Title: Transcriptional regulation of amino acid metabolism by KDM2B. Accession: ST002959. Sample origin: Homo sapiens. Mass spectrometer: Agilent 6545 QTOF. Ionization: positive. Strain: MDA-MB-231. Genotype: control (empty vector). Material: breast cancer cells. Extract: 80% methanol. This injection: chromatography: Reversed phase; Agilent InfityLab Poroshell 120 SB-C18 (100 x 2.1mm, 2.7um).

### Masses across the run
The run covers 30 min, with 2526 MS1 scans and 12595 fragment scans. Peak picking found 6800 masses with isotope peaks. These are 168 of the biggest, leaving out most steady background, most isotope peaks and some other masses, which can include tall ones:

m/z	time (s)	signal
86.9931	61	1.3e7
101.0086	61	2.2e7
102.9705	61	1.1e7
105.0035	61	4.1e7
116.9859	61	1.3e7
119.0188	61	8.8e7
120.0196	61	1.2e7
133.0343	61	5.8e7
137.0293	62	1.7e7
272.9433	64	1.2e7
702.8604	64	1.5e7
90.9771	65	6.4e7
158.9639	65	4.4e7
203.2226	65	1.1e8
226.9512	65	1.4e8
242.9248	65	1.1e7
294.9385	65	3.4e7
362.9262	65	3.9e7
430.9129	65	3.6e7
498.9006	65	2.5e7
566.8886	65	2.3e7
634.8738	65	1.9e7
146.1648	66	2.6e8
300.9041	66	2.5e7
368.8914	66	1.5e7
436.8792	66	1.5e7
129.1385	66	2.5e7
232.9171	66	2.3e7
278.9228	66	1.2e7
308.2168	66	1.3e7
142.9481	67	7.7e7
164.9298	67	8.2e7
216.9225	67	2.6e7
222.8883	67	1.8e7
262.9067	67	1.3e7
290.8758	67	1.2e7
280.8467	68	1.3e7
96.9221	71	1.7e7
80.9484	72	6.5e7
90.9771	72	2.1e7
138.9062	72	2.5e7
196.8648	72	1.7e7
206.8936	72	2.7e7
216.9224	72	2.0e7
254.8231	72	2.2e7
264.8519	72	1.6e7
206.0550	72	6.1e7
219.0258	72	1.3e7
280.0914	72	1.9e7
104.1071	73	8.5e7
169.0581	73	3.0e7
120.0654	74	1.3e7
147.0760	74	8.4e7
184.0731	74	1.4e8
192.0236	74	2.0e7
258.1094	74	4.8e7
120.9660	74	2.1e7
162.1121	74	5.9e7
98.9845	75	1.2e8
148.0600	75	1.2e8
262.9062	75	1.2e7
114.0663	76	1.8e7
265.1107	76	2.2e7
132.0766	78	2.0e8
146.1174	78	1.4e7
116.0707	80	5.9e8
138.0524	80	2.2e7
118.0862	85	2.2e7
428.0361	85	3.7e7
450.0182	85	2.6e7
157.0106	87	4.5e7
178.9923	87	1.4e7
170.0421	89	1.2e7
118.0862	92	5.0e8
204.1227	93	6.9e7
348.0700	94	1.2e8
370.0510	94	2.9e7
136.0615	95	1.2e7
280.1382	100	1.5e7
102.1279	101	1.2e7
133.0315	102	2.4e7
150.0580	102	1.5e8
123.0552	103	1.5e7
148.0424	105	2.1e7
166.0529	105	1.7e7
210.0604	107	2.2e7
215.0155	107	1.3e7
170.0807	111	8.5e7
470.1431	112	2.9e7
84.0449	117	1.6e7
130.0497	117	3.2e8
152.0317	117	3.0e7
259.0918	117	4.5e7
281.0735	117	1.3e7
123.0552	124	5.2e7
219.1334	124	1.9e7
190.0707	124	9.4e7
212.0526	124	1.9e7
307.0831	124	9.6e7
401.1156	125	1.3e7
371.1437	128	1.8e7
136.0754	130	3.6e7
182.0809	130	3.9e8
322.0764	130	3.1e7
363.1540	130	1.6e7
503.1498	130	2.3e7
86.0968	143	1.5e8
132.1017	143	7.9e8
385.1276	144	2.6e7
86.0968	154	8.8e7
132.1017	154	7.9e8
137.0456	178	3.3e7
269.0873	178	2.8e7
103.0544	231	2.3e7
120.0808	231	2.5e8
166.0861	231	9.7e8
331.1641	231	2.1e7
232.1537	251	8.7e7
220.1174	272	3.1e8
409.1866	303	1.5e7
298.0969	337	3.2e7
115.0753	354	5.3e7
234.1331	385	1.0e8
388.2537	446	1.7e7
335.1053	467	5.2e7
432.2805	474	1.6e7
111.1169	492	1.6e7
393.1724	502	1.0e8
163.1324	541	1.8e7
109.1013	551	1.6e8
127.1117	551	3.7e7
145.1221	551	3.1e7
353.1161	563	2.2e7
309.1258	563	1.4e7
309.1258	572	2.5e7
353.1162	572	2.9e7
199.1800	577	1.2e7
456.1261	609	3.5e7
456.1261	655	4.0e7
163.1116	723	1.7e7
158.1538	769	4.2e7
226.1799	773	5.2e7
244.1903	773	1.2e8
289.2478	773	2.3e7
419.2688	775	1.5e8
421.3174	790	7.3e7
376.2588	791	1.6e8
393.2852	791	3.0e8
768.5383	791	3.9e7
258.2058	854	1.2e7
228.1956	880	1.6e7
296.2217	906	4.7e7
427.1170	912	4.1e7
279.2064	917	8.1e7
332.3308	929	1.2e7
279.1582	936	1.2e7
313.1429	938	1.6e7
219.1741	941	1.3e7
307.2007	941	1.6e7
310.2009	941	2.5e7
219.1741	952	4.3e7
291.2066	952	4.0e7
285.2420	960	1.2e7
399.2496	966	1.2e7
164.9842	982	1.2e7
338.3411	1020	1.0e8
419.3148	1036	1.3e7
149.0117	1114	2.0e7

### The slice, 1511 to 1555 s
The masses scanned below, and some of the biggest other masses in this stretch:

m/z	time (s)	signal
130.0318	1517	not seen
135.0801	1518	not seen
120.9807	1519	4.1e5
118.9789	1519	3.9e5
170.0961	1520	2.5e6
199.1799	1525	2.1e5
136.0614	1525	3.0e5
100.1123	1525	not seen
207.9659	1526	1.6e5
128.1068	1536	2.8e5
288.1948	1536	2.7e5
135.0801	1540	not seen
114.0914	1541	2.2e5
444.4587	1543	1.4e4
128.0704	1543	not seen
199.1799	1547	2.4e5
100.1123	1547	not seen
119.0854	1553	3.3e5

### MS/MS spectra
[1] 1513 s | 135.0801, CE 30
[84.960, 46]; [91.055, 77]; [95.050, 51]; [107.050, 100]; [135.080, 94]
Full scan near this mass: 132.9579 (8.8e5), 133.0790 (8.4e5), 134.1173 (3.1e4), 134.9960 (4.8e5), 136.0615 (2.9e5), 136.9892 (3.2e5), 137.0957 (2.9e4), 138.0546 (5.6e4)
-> Ion formula C9H11O+; adduct and structure open. Estimated probability 1.00.
Annotated peaks:
  91.055 C7H7+ (C2H4O lost)
  95.050 C6H7O+ (C3H4 lost)
  107.050 C7H7O+ (C2H4 lost)
  135.080 precursor

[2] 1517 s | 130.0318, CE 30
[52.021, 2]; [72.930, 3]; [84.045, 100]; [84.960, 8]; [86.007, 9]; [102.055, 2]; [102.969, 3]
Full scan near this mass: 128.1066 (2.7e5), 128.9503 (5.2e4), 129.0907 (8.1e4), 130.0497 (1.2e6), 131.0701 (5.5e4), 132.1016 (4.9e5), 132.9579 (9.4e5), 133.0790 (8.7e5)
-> Ion formula C5H8NOS+; adduct and structure open. May be an in-source fragment. Estimated probability 1.00.
Annotated peaks:
  84.045 C4H6NO+ (CH2S lost)
  86.007 C3H4NS+ (C2H4O lost)

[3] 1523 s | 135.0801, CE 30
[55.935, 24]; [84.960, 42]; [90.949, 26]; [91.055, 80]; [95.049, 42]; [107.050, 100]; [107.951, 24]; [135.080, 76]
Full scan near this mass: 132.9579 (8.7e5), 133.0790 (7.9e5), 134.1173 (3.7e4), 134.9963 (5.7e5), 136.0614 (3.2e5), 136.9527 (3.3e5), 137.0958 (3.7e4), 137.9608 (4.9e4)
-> Ion formula C9H11O+; adduct and structure open. Estimated probability 1.00.
Annotated peaks:
  91.055 C7H7+ (C2H4O lost)
  95.049 C6H7O+ (C3H4 lost)
  107.050 C7H7O+ (C2H4 lost)
  135.080 precursor

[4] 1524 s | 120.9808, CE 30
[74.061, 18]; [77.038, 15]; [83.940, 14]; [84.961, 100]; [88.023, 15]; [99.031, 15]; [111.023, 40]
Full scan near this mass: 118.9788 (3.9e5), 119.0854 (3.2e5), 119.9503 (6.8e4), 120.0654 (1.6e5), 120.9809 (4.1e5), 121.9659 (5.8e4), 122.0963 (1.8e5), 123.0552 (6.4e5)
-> Likely inorganic or metal-containing ion. This scan alone may not settle the call. Estimated probability 0.78.

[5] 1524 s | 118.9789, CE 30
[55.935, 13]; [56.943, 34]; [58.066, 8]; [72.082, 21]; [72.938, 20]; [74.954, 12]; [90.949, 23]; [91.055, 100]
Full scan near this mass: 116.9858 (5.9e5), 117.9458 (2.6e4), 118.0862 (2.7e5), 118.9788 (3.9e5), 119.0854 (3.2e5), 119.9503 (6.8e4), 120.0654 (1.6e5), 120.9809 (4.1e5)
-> Likely inorganic or metal-containing ion. Estimated probability 0.80.

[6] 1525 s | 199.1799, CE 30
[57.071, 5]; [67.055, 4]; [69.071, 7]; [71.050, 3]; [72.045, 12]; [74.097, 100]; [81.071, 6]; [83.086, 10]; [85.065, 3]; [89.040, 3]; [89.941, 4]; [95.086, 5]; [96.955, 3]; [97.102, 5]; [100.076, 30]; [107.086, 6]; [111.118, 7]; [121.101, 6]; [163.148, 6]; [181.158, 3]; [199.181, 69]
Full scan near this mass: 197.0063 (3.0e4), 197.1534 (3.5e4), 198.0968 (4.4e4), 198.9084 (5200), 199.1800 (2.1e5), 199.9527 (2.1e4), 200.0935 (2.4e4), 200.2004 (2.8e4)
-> Ion C11H23N2O+, likely [M+H]+ of C11H22N2O; structure open. Estimated probability 0.97. Class: Organic carbonic acids and derivatives.
Ranked candidates for C11H22N2O [M+H]+:
  3-cyclohexyl-1,1-diethylurea, CCN(CC)C(=O)NC1CCCCC1 27%
  none of these 73%
Annotated peaks:
  57.071 C4H9+
  67.055 C5H7+
  69.071 C5H9+
  72.045 C3H6NO+
  74.097 C4H12N+
  81.071 C6H9+
  83.086 C6H11+
  95.086 C7H11+
  97.102 C7H13+
  100.076 C5H10NO+ (C6H13N lost)
  107.086 C8H11+
  111.118 C8H15+ (C3H8N2O lost)
  121.101 C9H13+
  199.181 precursor

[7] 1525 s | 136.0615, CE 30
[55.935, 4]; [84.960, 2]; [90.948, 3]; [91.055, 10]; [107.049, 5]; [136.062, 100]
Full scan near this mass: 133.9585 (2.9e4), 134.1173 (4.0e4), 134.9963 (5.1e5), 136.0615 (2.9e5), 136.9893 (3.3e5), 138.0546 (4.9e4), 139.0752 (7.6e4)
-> Tentative composition C5H6N5+. This scan alone may not settle the call.

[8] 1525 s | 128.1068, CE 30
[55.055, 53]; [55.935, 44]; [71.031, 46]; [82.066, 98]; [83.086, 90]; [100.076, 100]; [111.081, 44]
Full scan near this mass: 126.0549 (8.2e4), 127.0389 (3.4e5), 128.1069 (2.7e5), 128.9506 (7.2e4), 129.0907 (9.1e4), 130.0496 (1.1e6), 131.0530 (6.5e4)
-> Ion C7H14NO+, likely [M+H]+ of C7H13NO; structure open. Estimated probability 0.87.
Ranked candidates for C7H13NO [M+H]+:
  N-Cyclohexylformamide, O=CNC1CCCCC1 25%
  Cyclohexanecarboxamide, NC(=O)C1CCCCC1 4%
  none of these 71%
Annotated peaks:
  55.055 C4H7+ (C3H7NO lost)
  82.066 C5H8N+ (C2H6O lost)
  83.086 C6H11+ (CH3NO lost)
  100.076 C5H10NO+ (C2H4 lost)
  111.081 C7H11O+ (NH3 lost)

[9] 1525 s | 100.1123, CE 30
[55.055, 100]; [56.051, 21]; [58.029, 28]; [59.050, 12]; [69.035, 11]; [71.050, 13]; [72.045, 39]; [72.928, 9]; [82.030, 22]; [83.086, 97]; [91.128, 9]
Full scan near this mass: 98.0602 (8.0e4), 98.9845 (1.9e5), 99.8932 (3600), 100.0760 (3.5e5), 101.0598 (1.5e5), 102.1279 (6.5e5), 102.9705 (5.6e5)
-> Ion formula C6H14N+; adduct and structure open. This scan alone may not settle the call. Estimated probability 0.98.
Ranked candidates for C6H13N [M+H]+:
  Hexamethyleneimine, C1CCCNCC1 11%
  4-Methylpiperidine, CC1CCNCC1 5%
  none of these 84%
Annotated peaks:
  55.055 C4H7+ (C2H7N lost)
  56.051 C3H6N+ (C3H8 lost)
  83.086 C6H11+ (NH3 lost)

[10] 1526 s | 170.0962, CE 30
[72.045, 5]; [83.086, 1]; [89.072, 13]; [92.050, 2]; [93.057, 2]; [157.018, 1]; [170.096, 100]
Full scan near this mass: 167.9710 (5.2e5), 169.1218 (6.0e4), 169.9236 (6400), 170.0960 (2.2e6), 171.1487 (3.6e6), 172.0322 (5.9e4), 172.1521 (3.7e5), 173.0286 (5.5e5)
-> Ion formula C12H12N+; adduct and structure open.

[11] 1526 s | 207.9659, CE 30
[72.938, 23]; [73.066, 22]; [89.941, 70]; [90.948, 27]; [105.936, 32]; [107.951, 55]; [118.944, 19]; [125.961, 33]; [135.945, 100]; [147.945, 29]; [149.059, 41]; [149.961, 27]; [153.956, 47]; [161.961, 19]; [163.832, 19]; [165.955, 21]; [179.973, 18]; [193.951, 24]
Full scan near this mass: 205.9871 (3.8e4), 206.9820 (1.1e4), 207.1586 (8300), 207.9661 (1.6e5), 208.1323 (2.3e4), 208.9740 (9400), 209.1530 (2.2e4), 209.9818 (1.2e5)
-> Likely inorganic or metal-containing ion. Estimated probability 0.80.

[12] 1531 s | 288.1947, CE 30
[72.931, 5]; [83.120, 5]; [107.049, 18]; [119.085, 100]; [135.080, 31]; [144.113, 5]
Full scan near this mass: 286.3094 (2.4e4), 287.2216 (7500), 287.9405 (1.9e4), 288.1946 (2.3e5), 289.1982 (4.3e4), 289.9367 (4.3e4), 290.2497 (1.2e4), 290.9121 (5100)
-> Ion C18H26NO2+, likely [M+NH4]+ of C18H22O2; structure open. Estimated probability 0.96.
Ranked candidates for C18H22O2 [M+NH4]+:
  Dicumyl peroxide, CC(C)(OOC(C)(C)c1ccccc1)c1ccccc1 10%
  none of these 90%
Annotated peaks:
  107.049 C7H7O+
  119.085 C9H11+
  135.080 C9H11O+

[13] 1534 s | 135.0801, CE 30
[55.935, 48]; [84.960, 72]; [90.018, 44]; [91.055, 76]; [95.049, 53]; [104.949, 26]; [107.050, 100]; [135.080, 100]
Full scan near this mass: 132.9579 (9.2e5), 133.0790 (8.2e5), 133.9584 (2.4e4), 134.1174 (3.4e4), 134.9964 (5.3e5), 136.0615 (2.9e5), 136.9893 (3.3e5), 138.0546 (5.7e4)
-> Ion formula C9H11O+; adduct and structure open. Estimated probability 1.00.
Annotated peaks:
  91.055 C7H7+ (C2H4O lost)
  95.049 C6H7O+ (C3H4 lost)
  107.050 C7H7O+ (C2H4 lost)
  135.080 precursor

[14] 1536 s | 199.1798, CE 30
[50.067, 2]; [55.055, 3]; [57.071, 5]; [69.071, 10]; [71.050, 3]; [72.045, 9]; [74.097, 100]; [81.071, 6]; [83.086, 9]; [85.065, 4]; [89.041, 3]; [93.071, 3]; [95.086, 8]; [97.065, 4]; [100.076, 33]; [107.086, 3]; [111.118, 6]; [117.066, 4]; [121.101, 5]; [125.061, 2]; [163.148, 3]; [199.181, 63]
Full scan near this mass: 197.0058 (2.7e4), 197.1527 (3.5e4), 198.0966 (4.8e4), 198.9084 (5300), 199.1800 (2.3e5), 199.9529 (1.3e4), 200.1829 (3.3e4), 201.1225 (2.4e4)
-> Ion C11H23N2O+, likely [M+H]+ of C11H22N2O; structure open. Estimated probability 0.97.
Ranked candidates for C11H22N2O [M+H]+:
  3-cyclohexyl-1,1-diethylurea, CCN(CC)C(=O)NC1CCCCC1 27%
  none of these 73%
Annotated peaks:
  57.071 C4H9+
  69.071 C5H9+
  72.045 C3H6NO+
  74.097 C4H12N+
  81.071 C6H9+
  83.086 C6H11+
  85.065 C5H9O+
  95.086 C7H11+
  97.065 C6H9O+
  100.076 C5H10NO+ (C6H13N lost)
  111.118 C8H15+ (C3H8N2O lost)
  121.101 C9H13+
  199.181 precursor

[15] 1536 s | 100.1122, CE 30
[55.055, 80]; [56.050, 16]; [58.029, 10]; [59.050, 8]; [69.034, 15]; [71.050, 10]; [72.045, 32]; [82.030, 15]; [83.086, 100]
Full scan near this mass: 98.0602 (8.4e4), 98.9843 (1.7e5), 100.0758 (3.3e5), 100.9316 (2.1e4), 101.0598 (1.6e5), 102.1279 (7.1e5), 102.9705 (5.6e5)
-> Ion C6H14N+, likely [M+H]+ of C6H13N; structure open. Estimated probability 0.96.
Ranked candidates for C6H13N [M+H]+:
  Cyclohexylamine, NC1CCCCC1 43%
  none of these 57%
Annotated peaks:
  55.055 C4H7+ (C2H7N lost)
  56.050 C3H6N+ (C3H8 lost)
  83.086 C6H11+ (NH3 lost)

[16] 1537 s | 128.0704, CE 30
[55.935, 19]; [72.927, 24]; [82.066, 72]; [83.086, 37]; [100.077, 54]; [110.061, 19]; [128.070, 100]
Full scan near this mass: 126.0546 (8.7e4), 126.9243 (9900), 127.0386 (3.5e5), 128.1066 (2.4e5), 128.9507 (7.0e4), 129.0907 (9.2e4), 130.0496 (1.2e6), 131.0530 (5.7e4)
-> Ion formula C6H10NO2+; adduct and structure open. Estimated probability 0.99.
Annotated peaks:
  82.066 C5H8N+ (CH2O2 lost)
  100.077 C5H10NO+ (CO lost)
  110.061 C6H8NO+ (H2O lost)
  128.070 precursor

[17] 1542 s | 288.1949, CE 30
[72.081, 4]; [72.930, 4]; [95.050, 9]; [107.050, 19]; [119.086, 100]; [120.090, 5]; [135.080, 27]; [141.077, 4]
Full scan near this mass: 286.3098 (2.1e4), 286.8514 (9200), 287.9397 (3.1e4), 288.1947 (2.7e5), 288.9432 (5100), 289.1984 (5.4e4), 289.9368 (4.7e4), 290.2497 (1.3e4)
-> Ion formula C18H26NO2+; adduct and structure open. Estimated probability 1.00.
Annotated peaks:
  95.050 C6H7O+
  107.050 C7H7O+
  119.086 C9H11+
  135.080 C9H11O+

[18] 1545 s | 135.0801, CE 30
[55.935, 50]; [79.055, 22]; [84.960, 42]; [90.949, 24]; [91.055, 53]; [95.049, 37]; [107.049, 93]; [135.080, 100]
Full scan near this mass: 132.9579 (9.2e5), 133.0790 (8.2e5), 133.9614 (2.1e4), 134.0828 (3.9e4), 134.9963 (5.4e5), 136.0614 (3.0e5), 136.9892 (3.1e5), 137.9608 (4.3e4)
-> Ion formula C9H11O+; adduct and structure open. Estimated probability 1.00.
Annotated peaks:
  79.055 C6H7+ (C3H4O lost)
  91.055 C7H7+ (C2H4O lost)
  95.049 C6H7O+ (C3H4 lost)
  107.049 C7H7O+ (C2H4 lost)
  135.080 precursor

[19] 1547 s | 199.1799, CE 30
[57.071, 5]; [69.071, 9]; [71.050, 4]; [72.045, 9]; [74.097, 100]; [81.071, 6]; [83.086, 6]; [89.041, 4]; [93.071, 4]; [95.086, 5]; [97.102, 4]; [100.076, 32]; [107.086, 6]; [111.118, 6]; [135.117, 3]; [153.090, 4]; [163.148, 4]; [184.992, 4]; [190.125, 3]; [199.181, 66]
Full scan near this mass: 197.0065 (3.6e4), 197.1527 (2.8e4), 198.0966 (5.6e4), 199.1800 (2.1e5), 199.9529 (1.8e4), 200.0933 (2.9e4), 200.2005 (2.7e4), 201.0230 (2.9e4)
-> Ion C11H23N2O+, likely [M+H]+ of C11H22N2O; structure open. Estimated probability 0.96.
Ranked candidates for C11H22N2O [M+H]+:
  3-cyclohexyl-1,1-diethylurea, CCN(CC)C(=O)NC1CCCCC1 27%
  none of these 73%
Annotated peaks:
  57.071 C4H9+
  69.071 C5H9+
  71.050 C4H7O+
  72.045 C3H6NO+
  74.097 C4H12N+
  81.071 C6H9+
  83.086 C6H11+
  95.086 C7H11+
  100.076 C5H10NO+ (C6H13N lost)
  107.086 C8H11+
  111.118 C8H15+ (C3H8N2O lost)
  199.181 precursor

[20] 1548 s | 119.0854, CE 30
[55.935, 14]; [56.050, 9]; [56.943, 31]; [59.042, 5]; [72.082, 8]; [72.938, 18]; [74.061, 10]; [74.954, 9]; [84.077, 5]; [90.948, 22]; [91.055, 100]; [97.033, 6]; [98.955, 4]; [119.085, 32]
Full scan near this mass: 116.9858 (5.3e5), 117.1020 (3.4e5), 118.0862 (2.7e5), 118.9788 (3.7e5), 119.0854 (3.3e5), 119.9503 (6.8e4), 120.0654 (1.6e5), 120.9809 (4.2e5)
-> Ion formula C9H11+; adduct and structure open. May be an in-source fragment. Estimated probability 0.98.
Annotated peaks:
  91.055 C7H7+ (C2H4 lost)
  119.085 precursor

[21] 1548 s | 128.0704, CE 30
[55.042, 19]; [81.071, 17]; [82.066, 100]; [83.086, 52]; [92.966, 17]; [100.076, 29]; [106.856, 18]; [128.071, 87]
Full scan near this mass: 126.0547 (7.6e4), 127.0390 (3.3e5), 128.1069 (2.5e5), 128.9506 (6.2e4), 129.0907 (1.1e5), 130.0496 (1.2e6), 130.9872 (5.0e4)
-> Ion formula C6H10NO2+; adduct and structure open. Estimated probability 0.93. Class: Carboxylic acids and derivatives.
Ranked candidates for C6H9NO2 [M+H]+:
  2-azabicyclo[3.1.0]hexan-1-yl formate, O=COC12CC1CCN2 17%
  5-methylidenepyrrolidine-2-carboxylic acid, C=C1CCC(C(=O)O)N1 7%
  3-amino-6-methylideneoxan-2-one, C=C1CCC(N)C(=O)O1 6%
  none of these 70%
Annotated peaks:
  82.066 C5H8N+ (CH2O2 lost)
  100.076 C5H10NO+ (CO lost)
  128.071 precursor

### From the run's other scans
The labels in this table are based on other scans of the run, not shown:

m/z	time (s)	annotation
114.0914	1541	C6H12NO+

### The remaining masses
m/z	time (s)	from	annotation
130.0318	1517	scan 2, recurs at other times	C5H8NOS+ (not in the survey scan, so doubtful) (perhaps background, or a peak's tail)
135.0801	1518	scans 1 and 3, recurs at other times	C9H11O+ (not in the survey scan, so doubtful) (perhaps background, or a peak's tail)
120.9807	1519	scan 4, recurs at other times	probably an inorganic or metal-containing ion (perhaps background, or a peak's tail)
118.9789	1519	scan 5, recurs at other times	probably an inorganic or metal-containing ion (perhaps background, or a peak's tail)
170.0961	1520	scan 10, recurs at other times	probably C12H12N+ (perhaps background, or a peak's tail)
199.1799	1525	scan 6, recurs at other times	probably C11H22N2O [M+H]+ (perhaps background, or a peak's tail)
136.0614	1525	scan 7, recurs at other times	tentatively C5H6N5+ (perhaps background, or a peak's tail)
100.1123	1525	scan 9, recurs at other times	probably C6H14N+ (not in the survey scan, so doubtful) (perhaps background, or a peak's tail)
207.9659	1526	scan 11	probably an inorganic or metal-containing ion
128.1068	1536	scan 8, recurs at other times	probably C7H13NO [M+H]+ (perhaps background, or a peak's tail)
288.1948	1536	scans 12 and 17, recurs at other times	probably C18H22O2 [M+NH4]+ (perhaps background, or a peak's tail)
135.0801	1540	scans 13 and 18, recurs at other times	C9H11O+ (not in the survey scan, so doubtful) (perhaps background, or a peak's tail)
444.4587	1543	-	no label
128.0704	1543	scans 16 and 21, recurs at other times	C6H10NO2+ (not in the survey scan, so doubtful) (perhaps background, or a peak's tail)
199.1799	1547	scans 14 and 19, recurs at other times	probably C11H22N2O [M+H]+ (perhaps background, or a peak's tail)
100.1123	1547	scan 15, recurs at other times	probably C6H13N [M+H]+ (not in the survey scan, so doubtful) (perhaps background, or a peak's tail)
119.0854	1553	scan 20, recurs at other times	probably C9H11+ (perhaps background, or a peak's tail)